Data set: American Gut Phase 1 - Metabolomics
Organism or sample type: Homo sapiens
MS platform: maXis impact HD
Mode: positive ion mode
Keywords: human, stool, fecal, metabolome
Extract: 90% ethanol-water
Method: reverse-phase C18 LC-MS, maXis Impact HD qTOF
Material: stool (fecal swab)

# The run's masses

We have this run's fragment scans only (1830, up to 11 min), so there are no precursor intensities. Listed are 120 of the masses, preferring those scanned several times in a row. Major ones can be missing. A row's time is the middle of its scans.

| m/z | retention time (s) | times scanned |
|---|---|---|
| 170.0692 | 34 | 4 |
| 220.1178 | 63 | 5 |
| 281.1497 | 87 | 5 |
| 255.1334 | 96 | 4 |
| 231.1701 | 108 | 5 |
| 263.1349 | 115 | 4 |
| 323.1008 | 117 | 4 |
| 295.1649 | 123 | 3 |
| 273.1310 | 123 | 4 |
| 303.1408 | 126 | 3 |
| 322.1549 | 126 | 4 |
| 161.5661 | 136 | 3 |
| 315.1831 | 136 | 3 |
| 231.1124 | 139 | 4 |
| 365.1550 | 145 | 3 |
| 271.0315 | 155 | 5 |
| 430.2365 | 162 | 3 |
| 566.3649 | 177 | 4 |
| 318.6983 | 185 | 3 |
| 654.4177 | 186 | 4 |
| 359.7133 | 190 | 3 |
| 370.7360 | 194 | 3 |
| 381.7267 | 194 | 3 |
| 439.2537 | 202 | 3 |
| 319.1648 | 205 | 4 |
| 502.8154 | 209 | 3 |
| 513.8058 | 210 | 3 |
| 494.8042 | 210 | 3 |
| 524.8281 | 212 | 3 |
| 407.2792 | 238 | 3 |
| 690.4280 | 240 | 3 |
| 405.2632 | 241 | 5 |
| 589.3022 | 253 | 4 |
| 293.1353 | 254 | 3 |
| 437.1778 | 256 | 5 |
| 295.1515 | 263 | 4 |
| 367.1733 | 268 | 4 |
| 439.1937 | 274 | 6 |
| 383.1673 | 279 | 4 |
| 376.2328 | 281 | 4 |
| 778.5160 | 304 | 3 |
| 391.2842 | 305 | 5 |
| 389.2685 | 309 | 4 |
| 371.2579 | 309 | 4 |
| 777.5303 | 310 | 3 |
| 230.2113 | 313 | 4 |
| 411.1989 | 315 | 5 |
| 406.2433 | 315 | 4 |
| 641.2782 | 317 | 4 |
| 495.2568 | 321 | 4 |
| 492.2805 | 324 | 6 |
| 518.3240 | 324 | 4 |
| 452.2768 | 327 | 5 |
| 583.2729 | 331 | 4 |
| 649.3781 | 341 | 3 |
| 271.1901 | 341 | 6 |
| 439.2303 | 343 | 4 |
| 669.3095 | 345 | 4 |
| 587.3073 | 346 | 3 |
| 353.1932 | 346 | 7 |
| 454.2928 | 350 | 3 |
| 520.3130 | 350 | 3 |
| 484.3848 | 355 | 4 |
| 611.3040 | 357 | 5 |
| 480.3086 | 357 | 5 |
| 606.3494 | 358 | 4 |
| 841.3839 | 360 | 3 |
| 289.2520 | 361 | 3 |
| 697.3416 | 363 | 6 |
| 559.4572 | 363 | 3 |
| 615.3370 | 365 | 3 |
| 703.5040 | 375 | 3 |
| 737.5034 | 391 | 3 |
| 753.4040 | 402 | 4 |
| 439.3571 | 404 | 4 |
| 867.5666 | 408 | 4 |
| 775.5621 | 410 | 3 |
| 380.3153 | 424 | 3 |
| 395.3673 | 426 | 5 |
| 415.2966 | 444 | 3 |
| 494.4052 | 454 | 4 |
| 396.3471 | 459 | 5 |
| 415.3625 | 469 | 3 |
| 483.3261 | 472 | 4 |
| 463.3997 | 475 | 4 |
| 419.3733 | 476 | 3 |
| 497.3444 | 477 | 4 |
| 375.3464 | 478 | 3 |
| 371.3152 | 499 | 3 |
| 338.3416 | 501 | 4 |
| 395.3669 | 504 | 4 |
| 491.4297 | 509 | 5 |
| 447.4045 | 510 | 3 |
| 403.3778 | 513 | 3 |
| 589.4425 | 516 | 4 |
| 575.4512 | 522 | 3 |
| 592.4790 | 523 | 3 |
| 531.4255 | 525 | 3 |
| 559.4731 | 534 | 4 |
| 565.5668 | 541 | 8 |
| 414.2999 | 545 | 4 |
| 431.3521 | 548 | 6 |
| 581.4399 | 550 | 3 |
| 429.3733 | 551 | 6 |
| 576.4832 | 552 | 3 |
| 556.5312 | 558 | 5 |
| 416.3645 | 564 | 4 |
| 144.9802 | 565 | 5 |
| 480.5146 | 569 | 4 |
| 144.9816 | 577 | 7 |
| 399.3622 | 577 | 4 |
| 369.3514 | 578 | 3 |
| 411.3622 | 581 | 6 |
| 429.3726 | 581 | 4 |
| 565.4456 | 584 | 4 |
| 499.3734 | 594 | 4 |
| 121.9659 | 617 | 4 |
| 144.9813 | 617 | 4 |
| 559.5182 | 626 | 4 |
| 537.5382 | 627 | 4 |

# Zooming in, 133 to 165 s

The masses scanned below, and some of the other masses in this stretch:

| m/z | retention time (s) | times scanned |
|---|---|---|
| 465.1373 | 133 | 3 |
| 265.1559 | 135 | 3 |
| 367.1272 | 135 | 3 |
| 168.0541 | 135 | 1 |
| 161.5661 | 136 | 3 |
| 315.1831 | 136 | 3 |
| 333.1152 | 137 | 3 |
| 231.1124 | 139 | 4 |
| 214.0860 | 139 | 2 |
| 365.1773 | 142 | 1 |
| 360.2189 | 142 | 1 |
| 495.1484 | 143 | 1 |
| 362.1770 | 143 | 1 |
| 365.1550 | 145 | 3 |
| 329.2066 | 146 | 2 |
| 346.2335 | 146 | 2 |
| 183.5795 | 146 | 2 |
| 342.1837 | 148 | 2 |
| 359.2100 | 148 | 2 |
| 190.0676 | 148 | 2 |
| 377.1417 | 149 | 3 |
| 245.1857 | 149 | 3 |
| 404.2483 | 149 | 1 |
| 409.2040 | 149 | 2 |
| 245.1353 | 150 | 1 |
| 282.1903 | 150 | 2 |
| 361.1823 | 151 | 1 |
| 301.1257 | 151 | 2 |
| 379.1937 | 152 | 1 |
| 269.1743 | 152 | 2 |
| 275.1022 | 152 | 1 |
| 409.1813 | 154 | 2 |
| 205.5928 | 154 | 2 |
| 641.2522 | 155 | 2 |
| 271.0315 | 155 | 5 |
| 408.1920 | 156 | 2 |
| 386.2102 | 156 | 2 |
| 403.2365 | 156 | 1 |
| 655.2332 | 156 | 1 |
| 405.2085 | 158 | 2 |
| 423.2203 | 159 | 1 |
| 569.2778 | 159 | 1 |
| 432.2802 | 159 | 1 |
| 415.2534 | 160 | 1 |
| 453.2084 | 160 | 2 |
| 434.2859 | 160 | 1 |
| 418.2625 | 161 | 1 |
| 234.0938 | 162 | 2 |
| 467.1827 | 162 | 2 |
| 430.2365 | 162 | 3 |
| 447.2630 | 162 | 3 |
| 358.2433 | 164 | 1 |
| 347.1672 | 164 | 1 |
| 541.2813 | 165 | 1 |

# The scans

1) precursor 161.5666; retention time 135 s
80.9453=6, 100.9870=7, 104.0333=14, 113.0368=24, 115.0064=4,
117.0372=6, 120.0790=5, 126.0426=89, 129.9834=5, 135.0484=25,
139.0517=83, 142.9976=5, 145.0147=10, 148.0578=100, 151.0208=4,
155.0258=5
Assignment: No confident formula. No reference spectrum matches.

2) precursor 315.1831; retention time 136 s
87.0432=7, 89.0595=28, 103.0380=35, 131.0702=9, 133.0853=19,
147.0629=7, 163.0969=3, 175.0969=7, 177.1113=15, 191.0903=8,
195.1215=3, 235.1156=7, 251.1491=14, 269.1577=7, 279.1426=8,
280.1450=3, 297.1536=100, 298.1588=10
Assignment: Likely magnesium adduct ion: MgC15H31O3S+. Estimated probability 0.50.

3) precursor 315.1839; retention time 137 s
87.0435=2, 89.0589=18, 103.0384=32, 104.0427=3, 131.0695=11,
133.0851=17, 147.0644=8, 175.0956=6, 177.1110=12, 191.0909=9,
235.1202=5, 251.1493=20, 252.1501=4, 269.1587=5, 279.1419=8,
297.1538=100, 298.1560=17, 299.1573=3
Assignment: Likely magnesium adduct ion: MgC15H31O3S+. Estimated probability 0.50.

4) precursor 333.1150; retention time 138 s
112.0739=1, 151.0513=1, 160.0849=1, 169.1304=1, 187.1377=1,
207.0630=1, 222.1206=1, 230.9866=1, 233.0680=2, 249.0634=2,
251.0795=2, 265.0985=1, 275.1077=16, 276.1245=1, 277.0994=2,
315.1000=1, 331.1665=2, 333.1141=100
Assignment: Ion formula probably C12H22NaO9+. Estimated probability 0.59.
Peak formulas, by exact mass:
  275.1077 C10H20NaO7+
  333.1141 C12H22NaO9+ precursor

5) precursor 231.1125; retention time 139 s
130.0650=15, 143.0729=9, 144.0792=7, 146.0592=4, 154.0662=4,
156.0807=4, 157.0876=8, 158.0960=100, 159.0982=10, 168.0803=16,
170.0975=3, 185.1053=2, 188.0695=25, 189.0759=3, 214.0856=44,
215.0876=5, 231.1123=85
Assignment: Neutral formula C13H14N2O2 ([M+H]+); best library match Tetrahydroharman-3-carboxylic acid, SMILES c1ccc2[nH]c3c(c2c1)CC(C(=O)O)NC3C. Compound class: Harmala alkaloids.
Peak formulas, by exact mass:
  130.0650 C9H8N+ indolylmethyl (quinolinium)
  144.0792 C10H10N+
  146.0592 C9H8NO+
  158.0960 C11H12N+
  168.0803 C12H10N+
  188.0695 C11H10NO2+
  214.0856 C13H12NO2+
  231.1123 C13H15N2O2+ precursor

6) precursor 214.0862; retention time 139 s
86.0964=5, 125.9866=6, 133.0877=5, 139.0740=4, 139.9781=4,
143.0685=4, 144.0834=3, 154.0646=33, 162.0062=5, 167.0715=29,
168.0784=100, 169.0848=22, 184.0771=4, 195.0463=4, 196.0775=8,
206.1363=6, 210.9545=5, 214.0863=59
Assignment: Comes out with scan 5, and the two masses fit one molecule, C13H14N2O2, as [M+H]+ there and [M+H-NH3]+ here. That would make the ion C13H12NO2+.

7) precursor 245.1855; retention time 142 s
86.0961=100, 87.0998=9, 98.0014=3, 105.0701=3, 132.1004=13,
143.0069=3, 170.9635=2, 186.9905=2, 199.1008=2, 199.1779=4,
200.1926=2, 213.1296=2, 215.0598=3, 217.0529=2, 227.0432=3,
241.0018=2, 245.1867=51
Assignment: Low-mass fragments fit 86.0961 C5H12N+. Commonly read as 86.0961 (leucine or isoleucine immonium), though other structures fit. Candidate ion formulas, none certain: C12H25N2O3+, score 0.46. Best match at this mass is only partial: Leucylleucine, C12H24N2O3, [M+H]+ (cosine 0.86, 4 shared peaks).

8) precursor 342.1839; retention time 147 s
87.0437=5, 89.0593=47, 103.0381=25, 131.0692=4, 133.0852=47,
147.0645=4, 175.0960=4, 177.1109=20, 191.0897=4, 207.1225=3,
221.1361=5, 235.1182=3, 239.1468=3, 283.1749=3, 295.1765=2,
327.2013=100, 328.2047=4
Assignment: Likely magnesium adduct ion: MgC18H28N3S+. Estimated probability 0.64.

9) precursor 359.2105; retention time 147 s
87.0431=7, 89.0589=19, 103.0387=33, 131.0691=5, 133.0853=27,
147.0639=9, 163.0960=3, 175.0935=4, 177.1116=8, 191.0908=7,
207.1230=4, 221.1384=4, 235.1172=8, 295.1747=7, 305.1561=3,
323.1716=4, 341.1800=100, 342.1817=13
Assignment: Likely magnesium adduct ion: MgC17H35O4S+. Estimated probability 0.81.

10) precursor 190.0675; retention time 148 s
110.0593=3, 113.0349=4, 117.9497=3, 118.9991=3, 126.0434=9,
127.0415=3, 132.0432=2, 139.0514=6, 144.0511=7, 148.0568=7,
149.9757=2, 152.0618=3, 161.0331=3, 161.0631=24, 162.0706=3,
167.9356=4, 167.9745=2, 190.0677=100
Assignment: Losses from the precursor: C2H2O to 148.0568. No confident formula. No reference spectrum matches.

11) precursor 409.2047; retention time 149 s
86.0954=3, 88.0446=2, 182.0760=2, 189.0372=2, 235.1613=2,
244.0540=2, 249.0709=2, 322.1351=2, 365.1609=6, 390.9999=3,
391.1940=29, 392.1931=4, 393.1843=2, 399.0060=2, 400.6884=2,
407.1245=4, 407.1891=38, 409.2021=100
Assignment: Losses from the precursor: H2O to 391.1940. Low-mass fragments fit 86.0954 C5H12N+. Candidate ion formulas, none certain: C23H29N4OS+, score 0.20. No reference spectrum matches.

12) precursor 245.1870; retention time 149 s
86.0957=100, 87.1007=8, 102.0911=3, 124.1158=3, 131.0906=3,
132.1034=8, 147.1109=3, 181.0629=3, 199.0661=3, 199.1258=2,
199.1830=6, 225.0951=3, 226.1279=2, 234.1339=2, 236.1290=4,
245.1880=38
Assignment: Likely formula C12H24N2O3 ([M+H]+, ion C12H25N2O3+). Estimated probability 0.83. Likely class: Carboxylic acids and derivatives. This scan alone may not settle the call.
Candidates for C12H24N2O3 [M+H]+, with the chance of each:
  Leucylleucine, CC(C)CC(N)C(=O)NC(CC(C)C)C(=O)O (23%)
  H-Leu-Ile-OH, CCC(C)C(NC(=O)C(N)CC(C)C)C(=O)O (13%)
  2-(2-aminohexanoylamino)-4-methylpentanoic acid, CCCCC(N)C(=O)NC(CC(C)C)C(=O)O (5%)
  H-Ile-Leu-OH, CCC(C)C(N)C(=O)NC(CC(C)C)C(=O)O (5%)
  not listed (54%)
Peak formulas, by exact mass:
  86.0957 C5H12N+

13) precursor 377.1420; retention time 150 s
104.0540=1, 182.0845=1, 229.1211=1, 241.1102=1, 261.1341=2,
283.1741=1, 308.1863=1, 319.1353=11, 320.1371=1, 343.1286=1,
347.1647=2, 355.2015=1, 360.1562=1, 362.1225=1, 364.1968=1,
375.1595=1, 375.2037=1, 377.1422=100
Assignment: Ion formula probably C14H26NaO10+. This scan alone may not settle the call.

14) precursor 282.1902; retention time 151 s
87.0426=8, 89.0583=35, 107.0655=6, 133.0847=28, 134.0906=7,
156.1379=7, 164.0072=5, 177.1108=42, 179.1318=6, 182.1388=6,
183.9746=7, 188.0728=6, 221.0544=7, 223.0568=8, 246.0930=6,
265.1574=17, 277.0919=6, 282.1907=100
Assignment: Ion formula probably C12H28NO6+.

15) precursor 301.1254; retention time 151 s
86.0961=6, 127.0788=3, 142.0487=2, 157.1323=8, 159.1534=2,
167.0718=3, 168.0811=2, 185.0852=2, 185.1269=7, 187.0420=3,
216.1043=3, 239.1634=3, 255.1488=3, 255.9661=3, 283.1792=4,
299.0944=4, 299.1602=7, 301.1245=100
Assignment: Low-mass fragments fit 142.0487 C6H8NO3+, 86.0961 C5H12N+. Commonly read as 86.0961 (leucine or isoleucine immonium), though other structures fit. No confident formula. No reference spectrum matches.

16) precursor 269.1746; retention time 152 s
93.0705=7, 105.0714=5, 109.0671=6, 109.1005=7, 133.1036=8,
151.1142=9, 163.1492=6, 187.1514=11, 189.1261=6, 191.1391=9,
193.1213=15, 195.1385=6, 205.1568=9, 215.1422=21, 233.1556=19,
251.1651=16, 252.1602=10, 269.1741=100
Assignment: Ion formula C15H25O4+; adduct and structure open.

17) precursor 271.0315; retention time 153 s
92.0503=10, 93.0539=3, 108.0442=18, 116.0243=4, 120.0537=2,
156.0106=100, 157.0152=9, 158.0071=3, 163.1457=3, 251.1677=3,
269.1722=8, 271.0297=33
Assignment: C9H10N4O2S2, seen as [M+H]+; assigned to sulfamethizole, Cc1nnc(NS(=O)(=O)c2ccc(N)cc2)s1. Estimated probability 0.93. Likely class: Benzene and substituted derivatives. This scan alone may not settle the call.
Candidates for C9H10N4O2S2 [M+H]+, with the chance of each:
  sulfamethizole, Cc1nnc(NS(=O)(=O)c2ccc(N)cc2)s1 (93%)
  not listed (7%)
Peak formulas, by exact mass:
  108.0442 C6H6NO+
  156.0106 C6H6NO2S+ (piece *S(=O)(=O)c1ccc(N)cc1)
  271.0297 C9H11N4O2S2+ precursor

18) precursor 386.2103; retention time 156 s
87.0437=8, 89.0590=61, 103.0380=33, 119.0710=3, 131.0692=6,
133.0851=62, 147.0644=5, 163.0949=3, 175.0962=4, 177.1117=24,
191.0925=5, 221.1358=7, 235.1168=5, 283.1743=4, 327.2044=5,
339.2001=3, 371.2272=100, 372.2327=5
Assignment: Likely magnesium adduct ion: MgC13H34N2O9+. This scan alone may not settle the call. Estimated probability 0.73.

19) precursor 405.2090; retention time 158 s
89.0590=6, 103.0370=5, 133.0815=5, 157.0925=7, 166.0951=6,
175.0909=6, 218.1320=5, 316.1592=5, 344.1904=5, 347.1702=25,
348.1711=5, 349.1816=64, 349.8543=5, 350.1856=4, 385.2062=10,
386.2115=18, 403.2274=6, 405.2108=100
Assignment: Low-mass fragments fit 89.0590 C4H9O2+. No confident formula. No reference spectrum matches.

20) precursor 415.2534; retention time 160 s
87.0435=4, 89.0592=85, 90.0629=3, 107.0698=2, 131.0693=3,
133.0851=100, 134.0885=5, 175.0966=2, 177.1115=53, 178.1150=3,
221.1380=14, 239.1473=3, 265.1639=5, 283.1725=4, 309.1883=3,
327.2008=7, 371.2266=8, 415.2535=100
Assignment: Neutral formula C18H38O10 ([M+H]+); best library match Nonaethylene glycol, SMILES C(COCCOCCOCCOCCOCCO)OCCOCCOCCO. Compound class: Organic oxygen compounds > Organooxygen compounds.
Peak formulas, by exact mass:
  87.0435 C4H7O2+
  89.0592 C4H9O2+ (piece *CCOCCO)
  107.0698 C4H11O3+ (piece *OCCOCCO)
  131.0693 C6H11O3+
  133.0851 C6H13O3+ (piece *CCOCCOCCO)
  175.0966 C8H15O4+
  221.1380 C10H21O5+ (piece *CCOCCOCCOCCOCCO)
  239.1473 C10H23O6+ (piece *OCCOCCOCCOCCOCCO)
  265.1639 C12H25O6+ (piece *CCOCCOCCOCCOCCOCCO)
  283.1725 C12H27O7+ (piece *OCCOCCOCCOCCOCCOCCO)
  309.1883 C14H29O7+ (piece *CCOCCOCCOCCOCCOCCOCCO)
  327.2008 C14H31O8+ (piece *OCCOCCOCCOCCOCCOCCOCCO)
  371.2266 C16H35O9+
  415.2535 C18H39O10+ precursor

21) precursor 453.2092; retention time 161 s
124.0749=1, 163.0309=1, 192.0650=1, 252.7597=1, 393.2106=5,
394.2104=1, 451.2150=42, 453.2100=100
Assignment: Comes out with scan 20, and the two masses fit one molecule, C18H38O10, as [M+H]+ there and [M+K]+ here. That would make the ion C18H38KO10+.

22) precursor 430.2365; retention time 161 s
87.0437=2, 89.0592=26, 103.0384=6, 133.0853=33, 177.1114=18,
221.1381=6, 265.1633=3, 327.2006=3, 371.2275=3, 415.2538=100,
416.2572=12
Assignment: Low-mass fragments fit 103.0384 C4H7O3+, 89.0592 C4H9O2+. Commonly read as 89.0592 (polyethylene glycol unit), though other structures fit. No confident formula. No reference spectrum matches.

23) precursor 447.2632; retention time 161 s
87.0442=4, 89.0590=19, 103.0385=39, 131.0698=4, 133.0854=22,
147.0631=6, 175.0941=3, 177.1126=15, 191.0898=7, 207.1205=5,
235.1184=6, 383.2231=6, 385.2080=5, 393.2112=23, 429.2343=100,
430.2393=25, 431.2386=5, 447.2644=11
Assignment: Low-mass fragments fit 133.0854 C6H13O3+, 103.0385 C4H7O3+, 89.0590 C4H9O2+. Commonly read as 133.0854 (polyethylene glycol unit), 89.0590 (polyethylene glycol unit), though other structures fit. No confident formula. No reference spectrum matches.

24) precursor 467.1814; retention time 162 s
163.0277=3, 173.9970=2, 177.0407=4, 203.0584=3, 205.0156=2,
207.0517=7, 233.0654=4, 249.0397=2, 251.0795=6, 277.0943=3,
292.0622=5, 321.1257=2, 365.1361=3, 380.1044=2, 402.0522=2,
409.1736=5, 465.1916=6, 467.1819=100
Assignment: No confident formula. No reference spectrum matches.

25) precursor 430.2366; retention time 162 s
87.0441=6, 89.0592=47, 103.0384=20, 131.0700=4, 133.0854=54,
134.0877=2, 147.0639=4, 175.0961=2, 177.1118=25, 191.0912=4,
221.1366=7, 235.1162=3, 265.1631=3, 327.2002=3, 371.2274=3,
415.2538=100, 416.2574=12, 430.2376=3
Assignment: Low-mass fragments fit 133.0854 C6H13O3+, 103.0384 C4H7O3+, 89.0592 C4H9O2+, 87.0441 C4H7O2+. Commonly read as 133.0854 (polyethylene glycol unit), 89.0592 (polyethylene glycol unit), though other structures fit. No confident formula. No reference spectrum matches.

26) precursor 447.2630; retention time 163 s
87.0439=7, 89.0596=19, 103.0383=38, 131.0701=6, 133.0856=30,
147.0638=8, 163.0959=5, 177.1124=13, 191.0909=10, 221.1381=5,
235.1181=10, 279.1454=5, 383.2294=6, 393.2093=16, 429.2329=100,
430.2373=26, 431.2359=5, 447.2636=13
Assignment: Low-mass fragments fit 133.0856 C6H13O3+, 131.0701 C6H11O3+, 103.0383 C4H7O3+, 89.0596 C4H9O2+, 87.0439 C4H7O2+. Commonly read as 133.0856 (polyethylene glycol unit), 89.0596 (polyethylene glycol unit), though other structures fit. No confident formula. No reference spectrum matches.

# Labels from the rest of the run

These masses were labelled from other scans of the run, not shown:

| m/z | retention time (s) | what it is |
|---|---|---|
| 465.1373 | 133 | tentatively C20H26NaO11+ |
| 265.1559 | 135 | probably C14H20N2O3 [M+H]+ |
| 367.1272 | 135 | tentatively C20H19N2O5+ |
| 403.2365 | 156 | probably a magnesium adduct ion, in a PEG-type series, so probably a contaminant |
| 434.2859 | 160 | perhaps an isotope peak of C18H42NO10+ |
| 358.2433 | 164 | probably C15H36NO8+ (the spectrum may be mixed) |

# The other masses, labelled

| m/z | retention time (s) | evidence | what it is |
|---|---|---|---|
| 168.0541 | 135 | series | probably a PEG-type polymer or detergent, one of a series with steps of C2H4O |
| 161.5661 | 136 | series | probably a PEG-type polymer or detergent, one of a series with steps of C2H4O |
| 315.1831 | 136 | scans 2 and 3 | probably a magnesium adduct ion, in a PEG-type series, so probably a contaminant |
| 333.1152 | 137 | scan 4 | tentatively C12H22NaO9+ |
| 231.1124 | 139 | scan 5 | putatively Tetrahydroharman-3-carboxylic acid, C13H14N2O2 [M+H]+ |
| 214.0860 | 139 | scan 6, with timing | probably [M+H-NH3]+ of the molecule that gives 231.1124 (putatively Tetrahydroharman-3-carboxylic acid) |
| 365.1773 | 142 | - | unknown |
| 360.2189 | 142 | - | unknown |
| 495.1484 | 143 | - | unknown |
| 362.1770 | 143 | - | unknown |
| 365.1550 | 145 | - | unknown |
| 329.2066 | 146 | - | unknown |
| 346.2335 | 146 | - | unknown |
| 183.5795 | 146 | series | probably a PEG-type polymer or detergent, one of a series with steps of C2H4O |
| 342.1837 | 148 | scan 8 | probably a magnesium adduct ion, in a PEG-type series, so probably a contaminant |
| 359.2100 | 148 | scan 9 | probably a magnesium adduct ion, in a PEG-type series, so probably a contaminant |
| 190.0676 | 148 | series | probably a PEG-type polymer or detergent, one of a series with steps of C2H4O |
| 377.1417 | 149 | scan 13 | tentatively C14H26NaO10+ |
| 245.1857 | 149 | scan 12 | probably C12H24N2O3 [M+H]+ |
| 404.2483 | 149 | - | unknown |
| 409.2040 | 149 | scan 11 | unknown |
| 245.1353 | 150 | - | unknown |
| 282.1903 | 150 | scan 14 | tentatively C12H28NO6+ |
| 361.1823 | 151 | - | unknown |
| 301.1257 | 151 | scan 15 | unknown |
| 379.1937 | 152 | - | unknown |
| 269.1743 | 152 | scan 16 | probably C15H25O4+ |
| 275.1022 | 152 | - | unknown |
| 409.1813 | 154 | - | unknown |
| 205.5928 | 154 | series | probably a PEG-type polymer or detergent, one of a series with steps of C2H4O |
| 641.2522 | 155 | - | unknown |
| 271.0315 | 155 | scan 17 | likely sulfamethizole, C9H10N4O2S2 [M+H]+, often an added standard |
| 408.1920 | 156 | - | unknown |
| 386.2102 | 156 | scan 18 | probably a magnesium adduct ion, in a PEG-type series, so probably a contaminant |
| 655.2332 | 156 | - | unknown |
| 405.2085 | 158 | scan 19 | unknown |
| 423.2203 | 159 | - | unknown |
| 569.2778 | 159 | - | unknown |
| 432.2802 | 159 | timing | probably [M+NH4]+ of the molecule that gives 415.2534 (putatively Nonaethylene glycol), usually a lab contaminant |
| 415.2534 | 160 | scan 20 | putatively Nonaethylene glycol, C18H38O10 [M+H]+, usually a lab contaminant |
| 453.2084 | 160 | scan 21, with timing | probably [M+K]+ of the molecule that gives 415.2534 (putatively Nonaethylene glycol), usually a lab contaminant |
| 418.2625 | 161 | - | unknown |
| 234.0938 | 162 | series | probably a PEG-type polymer or detergent, one of a series with steps of C2H4O |
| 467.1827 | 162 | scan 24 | unknown |
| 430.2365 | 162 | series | probably a PEG-type polymer or detergent, one of a series with steps of C2H4O |
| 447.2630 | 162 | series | probably a PEG-type polymer or detergent, one of a series with steps of C2H4O |
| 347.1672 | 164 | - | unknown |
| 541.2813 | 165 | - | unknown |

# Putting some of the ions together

- At 139 s, 2 masses probably come from one molecule, putatively Tetrahydroharman-3-carboxylic acid (C13H14N2O2): 231.1124 [M+H]+ and 214.0860 [M+H-NH3]+.
- At 160 s, 3 masses probably come from one molecule, putatively Nonaethylene glycol (C18H38O10), usually a lab contaminant: 415.2534 [M+H]+, 432.2802 [M+NH4]+ and 453.2084 [M+K]+.